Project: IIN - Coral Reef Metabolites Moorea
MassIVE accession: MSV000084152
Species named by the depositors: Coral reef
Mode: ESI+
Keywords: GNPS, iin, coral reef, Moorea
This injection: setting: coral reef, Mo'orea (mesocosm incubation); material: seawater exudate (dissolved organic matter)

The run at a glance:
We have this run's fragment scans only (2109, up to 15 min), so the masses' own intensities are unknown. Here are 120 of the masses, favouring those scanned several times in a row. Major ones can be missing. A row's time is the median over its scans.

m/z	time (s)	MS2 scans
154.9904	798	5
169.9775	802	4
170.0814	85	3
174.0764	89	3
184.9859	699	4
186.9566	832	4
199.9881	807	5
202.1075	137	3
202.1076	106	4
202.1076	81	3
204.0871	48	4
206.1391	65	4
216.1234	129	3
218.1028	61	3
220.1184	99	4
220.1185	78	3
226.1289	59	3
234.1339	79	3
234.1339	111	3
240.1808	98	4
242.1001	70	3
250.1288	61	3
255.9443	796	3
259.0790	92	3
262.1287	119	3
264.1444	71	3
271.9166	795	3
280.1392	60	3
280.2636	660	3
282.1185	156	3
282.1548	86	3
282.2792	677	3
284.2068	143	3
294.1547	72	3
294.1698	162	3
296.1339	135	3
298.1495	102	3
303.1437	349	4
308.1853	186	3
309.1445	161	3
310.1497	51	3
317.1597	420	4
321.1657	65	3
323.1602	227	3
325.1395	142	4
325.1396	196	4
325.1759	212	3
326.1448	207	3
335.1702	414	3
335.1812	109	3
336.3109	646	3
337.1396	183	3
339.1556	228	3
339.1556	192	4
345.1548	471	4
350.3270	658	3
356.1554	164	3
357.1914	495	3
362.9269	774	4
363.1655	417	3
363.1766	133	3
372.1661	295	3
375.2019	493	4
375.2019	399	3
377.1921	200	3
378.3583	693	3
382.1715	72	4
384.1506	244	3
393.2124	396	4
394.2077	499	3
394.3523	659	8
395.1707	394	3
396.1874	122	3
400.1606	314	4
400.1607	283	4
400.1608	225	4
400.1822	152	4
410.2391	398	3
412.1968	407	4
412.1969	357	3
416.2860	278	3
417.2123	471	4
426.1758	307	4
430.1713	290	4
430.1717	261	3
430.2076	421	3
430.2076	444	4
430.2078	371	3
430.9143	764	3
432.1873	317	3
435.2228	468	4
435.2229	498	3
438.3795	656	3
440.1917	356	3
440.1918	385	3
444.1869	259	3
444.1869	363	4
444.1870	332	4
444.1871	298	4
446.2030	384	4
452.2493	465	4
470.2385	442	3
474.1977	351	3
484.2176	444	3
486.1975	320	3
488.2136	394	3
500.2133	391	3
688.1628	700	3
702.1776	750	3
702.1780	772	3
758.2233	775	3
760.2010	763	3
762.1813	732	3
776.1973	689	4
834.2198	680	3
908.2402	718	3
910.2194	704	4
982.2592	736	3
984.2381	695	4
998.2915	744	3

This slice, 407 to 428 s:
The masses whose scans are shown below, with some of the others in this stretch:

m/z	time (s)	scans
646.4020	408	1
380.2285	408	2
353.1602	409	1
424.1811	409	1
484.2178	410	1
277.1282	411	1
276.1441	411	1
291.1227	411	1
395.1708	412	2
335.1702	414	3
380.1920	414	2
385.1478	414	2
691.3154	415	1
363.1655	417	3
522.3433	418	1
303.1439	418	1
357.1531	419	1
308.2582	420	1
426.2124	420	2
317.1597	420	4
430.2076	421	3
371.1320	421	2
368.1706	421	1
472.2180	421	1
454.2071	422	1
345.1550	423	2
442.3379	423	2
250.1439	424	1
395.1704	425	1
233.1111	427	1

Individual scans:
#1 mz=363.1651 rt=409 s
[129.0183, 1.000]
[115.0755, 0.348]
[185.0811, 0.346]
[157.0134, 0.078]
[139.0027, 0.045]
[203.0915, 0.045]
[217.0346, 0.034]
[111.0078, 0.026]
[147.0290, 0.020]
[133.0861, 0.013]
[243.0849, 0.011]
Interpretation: Assigned product ions: 185.0811 C9H13O4+, 129.0183 C5H5O4+, 115.0755 C6H11O2+. Composition C16H27O9+; not identified further. Estimated probability 1.00. Likely class: Carboxylic acids and derivatives.

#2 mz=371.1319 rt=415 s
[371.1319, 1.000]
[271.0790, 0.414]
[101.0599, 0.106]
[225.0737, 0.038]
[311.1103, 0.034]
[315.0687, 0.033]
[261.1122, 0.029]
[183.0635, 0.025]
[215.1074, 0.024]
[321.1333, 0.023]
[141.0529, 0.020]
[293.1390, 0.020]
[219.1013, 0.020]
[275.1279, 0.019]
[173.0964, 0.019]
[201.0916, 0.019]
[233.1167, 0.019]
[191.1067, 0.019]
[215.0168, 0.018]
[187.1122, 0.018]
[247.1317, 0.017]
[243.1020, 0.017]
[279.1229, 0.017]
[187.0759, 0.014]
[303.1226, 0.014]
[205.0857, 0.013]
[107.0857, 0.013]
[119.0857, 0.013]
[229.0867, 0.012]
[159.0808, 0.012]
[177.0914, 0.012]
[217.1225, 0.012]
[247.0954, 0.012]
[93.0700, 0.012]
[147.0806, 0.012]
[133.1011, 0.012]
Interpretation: C15H24NaO9+; most likely C15H24O9 as [M+Na]+. No structure assigned. Estimated probability 0.85.

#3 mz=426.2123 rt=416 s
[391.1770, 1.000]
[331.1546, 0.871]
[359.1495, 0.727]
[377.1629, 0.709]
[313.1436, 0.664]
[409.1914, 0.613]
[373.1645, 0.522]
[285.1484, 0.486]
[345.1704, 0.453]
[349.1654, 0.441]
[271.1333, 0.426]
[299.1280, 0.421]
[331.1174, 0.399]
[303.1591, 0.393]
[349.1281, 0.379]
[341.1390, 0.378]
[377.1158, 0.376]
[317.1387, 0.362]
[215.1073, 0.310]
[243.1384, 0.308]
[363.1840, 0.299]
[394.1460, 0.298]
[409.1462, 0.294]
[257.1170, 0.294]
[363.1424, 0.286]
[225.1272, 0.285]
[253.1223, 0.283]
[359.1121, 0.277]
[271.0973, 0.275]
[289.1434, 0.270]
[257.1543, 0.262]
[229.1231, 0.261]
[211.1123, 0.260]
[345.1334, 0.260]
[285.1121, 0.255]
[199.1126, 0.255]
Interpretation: C21H32NO8+; most likely C21H28O8 as [M+NH4]+. No structure assigned. Estimated probability 0.98.

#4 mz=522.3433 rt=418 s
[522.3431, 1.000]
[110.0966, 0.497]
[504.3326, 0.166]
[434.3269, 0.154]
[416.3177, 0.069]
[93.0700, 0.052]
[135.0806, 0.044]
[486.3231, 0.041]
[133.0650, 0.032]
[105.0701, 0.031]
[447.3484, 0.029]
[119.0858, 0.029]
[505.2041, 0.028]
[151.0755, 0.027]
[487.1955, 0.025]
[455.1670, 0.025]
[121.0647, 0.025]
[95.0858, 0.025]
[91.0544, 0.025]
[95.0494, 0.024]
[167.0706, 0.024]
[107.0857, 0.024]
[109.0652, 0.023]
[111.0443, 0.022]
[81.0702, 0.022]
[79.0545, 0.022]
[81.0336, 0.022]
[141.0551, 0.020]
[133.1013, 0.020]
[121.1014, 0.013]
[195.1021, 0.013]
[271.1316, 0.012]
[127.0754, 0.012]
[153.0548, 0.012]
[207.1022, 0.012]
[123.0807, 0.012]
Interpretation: Assigned ions: 504.3326 C29H46NO6+, 110.0966 C7H12N+. Composition C29H48NO7+; not identified further. Estimated probability 0.99.

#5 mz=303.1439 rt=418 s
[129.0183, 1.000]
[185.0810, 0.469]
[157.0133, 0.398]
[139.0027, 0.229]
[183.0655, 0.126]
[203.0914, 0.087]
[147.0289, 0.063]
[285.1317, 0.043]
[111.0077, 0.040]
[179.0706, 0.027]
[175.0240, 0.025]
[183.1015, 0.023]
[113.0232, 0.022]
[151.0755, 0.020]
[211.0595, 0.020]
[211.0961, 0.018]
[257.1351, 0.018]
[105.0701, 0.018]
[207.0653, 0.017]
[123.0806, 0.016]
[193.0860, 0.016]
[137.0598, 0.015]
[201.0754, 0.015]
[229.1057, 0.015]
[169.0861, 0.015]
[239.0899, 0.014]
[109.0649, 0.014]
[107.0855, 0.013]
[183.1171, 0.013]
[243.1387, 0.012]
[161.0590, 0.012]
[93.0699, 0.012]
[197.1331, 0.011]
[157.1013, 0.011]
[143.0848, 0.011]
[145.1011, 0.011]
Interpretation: Composition C14H23O7+; not identified further. Estimated probability 1.00.

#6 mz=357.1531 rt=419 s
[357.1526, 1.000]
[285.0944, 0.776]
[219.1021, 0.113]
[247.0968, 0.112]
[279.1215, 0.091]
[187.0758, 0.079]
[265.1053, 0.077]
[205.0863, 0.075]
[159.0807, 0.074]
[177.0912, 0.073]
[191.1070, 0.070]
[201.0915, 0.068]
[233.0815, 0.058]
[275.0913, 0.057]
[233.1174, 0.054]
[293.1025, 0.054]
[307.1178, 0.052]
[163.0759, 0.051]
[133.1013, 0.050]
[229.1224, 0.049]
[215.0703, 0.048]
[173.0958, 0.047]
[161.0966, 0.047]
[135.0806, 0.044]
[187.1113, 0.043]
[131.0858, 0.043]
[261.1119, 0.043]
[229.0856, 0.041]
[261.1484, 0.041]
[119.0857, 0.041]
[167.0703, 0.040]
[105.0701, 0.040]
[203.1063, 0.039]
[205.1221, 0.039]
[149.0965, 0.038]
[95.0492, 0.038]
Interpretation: C15H26NaO8+; most likely C15H26O8 as [M+Na]+. No structure assigned. Another ion of the same compound would help confirm this. Estimated probability 0.82.

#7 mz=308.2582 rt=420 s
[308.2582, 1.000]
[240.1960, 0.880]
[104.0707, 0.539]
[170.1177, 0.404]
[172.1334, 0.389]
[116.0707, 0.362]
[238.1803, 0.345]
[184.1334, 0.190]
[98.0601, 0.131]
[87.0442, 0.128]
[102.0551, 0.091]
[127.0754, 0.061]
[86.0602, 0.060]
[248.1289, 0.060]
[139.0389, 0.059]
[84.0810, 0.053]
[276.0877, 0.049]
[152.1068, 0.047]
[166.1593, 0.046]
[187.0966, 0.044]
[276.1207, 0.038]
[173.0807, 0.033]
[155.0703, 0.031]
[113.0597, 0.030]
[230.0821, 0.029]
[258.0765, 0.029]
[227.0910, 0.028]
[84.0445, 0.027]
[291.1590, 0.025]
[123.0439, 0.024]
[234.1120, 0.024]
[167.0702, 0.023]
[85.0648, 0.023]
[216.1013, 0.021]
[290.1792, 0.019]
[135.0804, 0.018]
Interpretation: Fragment formulas: 240.1960 C14H26NO2+, 172.1334 C9H18NO2+, 170.1177 C9H16NO2+, 104.0707 C4H10NO2+. Composition C19H34NO2+; not identified further. Estimated probability 1.00.

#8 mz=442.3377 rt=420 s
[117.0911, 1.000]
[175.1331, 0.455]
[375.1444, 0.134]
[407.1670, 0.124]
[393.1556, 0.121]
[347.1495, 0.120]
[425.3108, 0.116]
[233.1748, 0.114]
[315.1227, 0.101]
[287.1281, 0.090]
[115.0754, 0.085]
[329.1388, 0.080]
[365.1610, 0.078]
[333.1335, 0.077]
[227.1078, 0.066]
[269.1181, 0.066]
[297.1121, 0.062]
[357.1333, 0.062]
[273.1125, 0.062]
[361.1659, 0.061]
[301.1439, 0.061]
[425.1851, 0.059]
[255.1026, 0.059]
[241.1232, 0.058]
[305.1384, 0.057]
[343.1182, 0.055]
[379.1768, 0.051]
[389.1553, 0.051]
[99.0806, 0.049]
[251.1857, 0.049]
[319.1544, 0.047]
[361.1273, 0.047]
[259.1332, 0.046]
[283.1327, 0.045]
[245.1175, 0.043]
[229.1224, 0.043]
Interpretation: Precursor loses NH3 to 425.3108. Likely PPG (7), CC(O)COC(C)COC(C)COC(C)COC(C)COC(C)COC(C)CO or a close isomer (C21H44O8, [M+NH4]+). Estimated probability 0.78. Likely class: Organooxygen compounds.
Possible structures for C21H44O8 [M+NH4]+ (probability):
- PPG (7), CC(O)COC(C)COC(C)COC(C)COC(C)COC(C)COC(C)CO, p=0.16
- other, p=0.84

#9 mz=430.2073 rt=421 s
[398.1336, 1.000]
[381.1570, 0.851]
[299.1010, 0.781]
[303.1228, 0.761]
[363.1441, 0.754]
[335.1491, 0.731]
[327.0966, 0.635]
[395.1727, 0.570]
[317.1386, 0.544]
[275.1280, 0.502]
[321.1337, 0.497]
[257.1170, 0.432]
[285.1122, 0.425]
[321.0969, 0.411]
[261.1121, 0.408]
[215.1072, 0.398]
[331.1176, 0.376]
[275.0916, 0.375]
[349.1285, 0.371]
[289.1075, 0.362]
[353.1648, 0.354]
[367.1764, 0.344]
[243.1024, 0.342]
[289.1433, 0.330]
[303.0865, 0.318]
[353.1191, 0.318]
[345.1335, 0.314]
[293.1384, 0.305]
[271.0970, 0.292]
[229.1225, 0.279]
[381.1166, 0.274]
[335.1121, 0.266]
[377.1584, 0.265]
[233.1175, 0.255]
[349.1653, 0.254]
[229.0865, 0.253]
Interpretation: Assigned ions: 363.1441 C19H23O7+, 335.1491 C18H23O6+, 317.1386 C18H21O5+, 303.1228 C17H19O5+. Composition C20H32NO9+; not identified further. Estimated probability 1.00.

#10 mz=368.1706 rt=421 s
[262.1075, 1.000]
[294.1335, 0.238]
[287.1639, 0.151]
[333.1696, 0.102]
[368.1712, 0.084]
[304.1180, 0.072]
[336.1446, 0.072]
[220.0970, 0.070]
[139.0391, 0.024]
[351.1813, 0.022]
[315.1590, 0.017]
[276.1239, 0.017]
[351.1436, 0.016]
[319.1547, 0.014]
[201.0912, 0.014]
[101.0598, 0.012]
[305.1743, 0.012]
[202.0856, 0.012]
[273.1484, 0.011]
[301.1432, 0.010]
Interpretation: Peaks explained: 336.1446 C17H22NO6+, 304.1180 C16H18NO5+, 294.1335 C15H20NO5+, 262.1075 C14H16NO4+. Composition C18H26NO7+; not identified further. Estimated probability 1.00.

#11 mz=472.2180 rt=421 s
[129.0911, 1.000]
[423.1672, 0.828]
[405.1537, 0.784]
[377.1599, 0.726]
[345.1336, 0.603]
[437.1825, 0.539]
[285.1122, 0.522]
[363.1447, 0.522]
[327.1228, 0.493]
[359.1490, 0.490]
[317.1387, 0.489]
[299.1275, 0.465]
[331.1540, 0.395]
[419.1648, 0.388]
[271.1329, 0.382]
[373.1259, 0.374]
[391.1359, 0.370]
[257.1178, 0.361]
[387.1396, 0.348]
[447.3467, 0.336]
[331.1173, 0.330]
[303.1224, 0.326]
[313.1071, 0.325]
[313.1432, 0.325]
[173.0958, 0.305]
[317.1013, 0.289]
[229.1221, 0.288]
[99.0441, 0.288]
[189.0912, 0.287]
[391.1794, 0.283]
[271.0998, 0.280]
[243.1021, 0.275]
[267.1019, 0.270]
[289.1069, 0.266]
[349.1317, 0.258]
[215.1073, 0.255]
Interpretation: C22H34NO10+; most likely C22H30O10 as [M+NH4]+. No structure assigned. Estimated probability 0.98.

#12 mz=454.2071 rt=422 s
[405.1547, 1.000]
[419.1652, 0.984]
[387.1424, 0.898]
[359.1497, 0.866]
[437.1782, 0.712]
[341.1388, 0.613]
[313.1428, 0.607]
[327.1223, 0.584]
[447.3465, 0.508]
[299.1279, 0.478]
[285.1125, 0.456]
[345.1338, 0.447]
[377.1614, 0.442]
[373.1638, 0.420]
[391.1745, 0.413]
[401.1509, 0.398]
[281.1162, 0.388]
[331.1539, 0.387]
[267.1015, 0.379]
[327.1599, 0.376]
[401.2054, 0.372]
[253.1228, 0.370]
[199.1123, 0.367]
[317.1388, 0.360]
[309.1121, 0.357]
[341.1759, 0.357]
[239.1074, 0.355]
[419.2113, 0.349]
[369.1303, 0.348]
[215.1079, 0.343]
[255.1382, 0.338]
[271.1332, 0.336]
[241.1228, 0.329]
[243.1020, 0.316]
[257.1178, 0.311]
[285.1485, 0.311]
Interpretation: Peaks explained: 405.1547 C21H25O8+, 359.1497 C20H23O6+, 345.1338 C19H21O6+, 341.1388 C20H21O5+, 327.1223 C19H19O5+, 313.1428 C19H21O4+. Composition C22H32NO9+; not identified further. Estimated probability 1.00.

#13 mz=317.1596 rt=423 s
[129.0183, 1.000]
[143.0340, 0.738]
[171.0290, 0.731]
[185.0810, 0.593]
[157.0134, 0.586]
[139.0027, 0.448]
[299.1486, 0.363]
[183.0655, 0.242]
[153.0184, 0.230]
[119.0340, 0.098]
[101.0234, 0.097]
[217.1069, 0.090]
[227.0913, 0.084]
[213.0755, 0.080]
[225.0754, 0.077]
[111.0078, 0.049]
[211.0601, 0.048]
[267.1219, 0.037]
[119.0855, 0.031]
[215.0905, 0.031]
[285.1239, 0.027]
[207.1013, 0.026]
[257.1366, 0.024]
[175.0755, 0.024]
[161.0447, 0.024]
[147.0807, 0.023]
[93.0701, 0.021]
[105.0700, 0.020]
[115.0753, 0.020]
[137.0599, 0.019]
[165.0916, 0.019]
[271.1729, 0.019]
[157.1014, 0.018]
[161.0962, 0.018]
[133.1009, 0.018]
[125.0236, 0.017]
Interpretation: Fragments: 171.0290 C7H7O5+, 143.0340 C6H7O4+, 129.0183 C5H5O4+. Composition C15H25O7+; not identified further. Estimated probability 0.97.

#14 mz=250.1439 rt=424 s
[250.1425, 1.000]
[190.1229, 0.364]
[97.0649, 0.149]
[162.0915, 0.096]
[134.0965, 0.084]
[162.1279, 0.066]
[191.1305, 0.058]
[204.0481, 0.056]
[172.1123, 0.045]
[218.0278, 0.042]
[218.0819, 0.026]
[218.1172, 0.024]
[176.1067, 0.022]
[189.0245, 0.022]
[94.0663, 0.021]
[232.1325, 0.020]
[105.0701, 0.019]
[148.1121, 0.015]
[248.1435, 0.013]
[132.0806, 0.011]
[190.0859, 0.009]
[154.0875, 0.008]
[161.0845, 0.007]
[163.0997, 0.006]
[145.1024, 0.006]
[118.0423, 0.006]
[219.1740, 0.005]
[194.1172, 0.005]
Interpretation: Composition C14H20NO3+; not identified further. Estimated probability 1.00.

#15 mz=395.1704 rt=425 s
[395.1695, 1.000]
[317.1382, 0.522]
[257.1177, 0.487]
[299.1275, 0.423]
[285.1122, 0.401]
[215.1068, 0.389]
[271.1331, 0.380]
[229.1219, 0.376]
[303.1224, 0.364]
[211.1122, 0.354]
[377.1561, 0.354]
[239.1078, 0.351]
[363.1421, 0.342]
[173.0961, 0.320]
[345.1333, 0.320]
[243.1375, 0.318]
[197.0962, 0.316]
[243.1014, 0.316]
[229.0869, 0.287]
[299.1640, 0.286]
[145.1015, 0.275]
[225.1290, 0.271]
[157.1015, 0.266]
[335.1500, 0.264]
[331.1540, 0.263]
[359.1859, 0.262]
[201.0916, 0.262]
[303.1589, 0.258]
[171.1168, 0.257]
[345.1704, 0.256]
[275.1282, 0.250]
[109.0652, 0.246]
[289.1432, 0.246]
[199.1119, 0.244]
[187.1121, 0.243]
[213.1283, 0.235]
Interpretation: Composition C20H27O8+; not identified further. Estimated probability 1.00.

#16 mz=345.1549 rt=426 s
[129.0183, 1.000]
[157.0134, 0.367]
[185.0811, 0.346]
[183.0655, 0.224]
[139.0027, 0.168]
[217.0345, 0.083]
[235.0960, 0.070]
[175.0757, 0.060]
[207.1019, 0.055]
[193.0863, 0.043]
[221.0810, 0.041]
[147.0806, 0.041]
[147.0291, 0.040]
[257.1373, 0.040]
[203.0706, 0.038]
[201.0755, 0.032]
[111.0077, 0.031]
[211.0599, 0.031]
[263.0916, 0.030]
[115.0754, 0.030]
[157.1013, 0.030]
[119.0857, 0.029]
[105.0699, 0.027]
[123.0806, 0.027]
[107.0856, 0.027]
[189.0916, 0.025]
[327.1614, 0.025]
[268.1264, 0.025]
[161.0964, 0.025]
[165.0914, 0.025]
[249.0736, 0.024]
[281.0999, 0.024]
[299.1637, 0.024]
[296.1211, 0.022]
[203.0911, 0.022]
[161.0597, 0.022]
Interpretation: Fragment formulas: 185.0811 C9H13O4+, 157.0134 C6H5O5+, 129.0183 C5H5O4+. C16H25O8+; most likely C16H24O8 as [M+H]+. No structure assigned. Estimated probability 0.82.

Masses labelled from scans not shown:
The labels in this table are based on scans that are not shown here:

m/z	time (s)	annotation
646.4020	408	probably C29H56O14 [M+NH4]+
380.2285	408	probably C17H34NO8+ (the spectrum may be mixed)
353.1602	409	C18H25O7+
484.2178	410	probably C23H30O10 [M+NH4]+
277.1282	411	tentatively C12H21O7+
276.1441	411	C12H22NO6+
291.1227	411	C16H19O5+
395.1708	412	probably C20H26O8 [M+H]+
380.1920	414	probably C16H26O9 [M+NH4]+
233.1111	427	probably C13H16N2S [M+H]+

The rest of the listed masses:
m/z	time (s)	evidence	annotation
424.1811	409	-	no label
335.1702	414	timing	probably [M+H]+ of the molecule that gives 357.1531 (C15H26O8)
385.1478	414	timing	probably [M+Na]+ of the molecule that gives 380.1920 (C16H26O9)
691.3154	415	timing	probably [2M+Na]+ of the molecule that gives 357.1531 (C15H26O8)
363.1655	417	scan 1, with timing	probably [M+H]+ of the molecule that gives 380.1920 (C16H26O9)
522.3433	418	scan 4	C29H48NO7+
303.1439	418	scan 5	C14H23O7+
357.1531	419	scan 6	probably C15H26O8 [M+Na]+
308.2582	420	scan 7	C19H34NO2+
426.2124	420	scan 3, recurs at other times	probably C21H28O8 [M+NH4]+ (perhaps background, or a peak's tail)
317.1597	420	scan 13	C15H25O7+
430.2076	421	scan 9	C20H32NO9+
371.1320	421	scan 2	probably C15H24O9 [M+Na]+
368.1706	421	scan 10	C18H26NO7+
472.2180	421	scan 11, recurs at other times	probably C22H30O10 [M+NH4]+ (perhaps background, or a peak's tail)
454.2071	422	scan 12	C22H32NO9+
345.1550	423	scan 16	probably C16H24O8 [M+H]+
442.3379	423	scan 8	likely PPG (7) or an isomer, C21H44O8 [M+NH4]+, usually a lab contaminant
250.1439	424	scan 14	C14H20NO3+
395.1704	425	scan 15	C20H27O8+

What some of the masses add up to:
- At 414 s, 3 masses probably come from one molecule, C16H26O9: 380.1920 [M+NH4]+, 363.1655 [M+H]+ and 385.1478 [M+Na]+.
- At 419 s, 3 masses probably come from one molecule, C15H26O8: 357.1531 [M+Na]+, 335.1702 [M+H]+ and 691.3154 [2M+Na]+.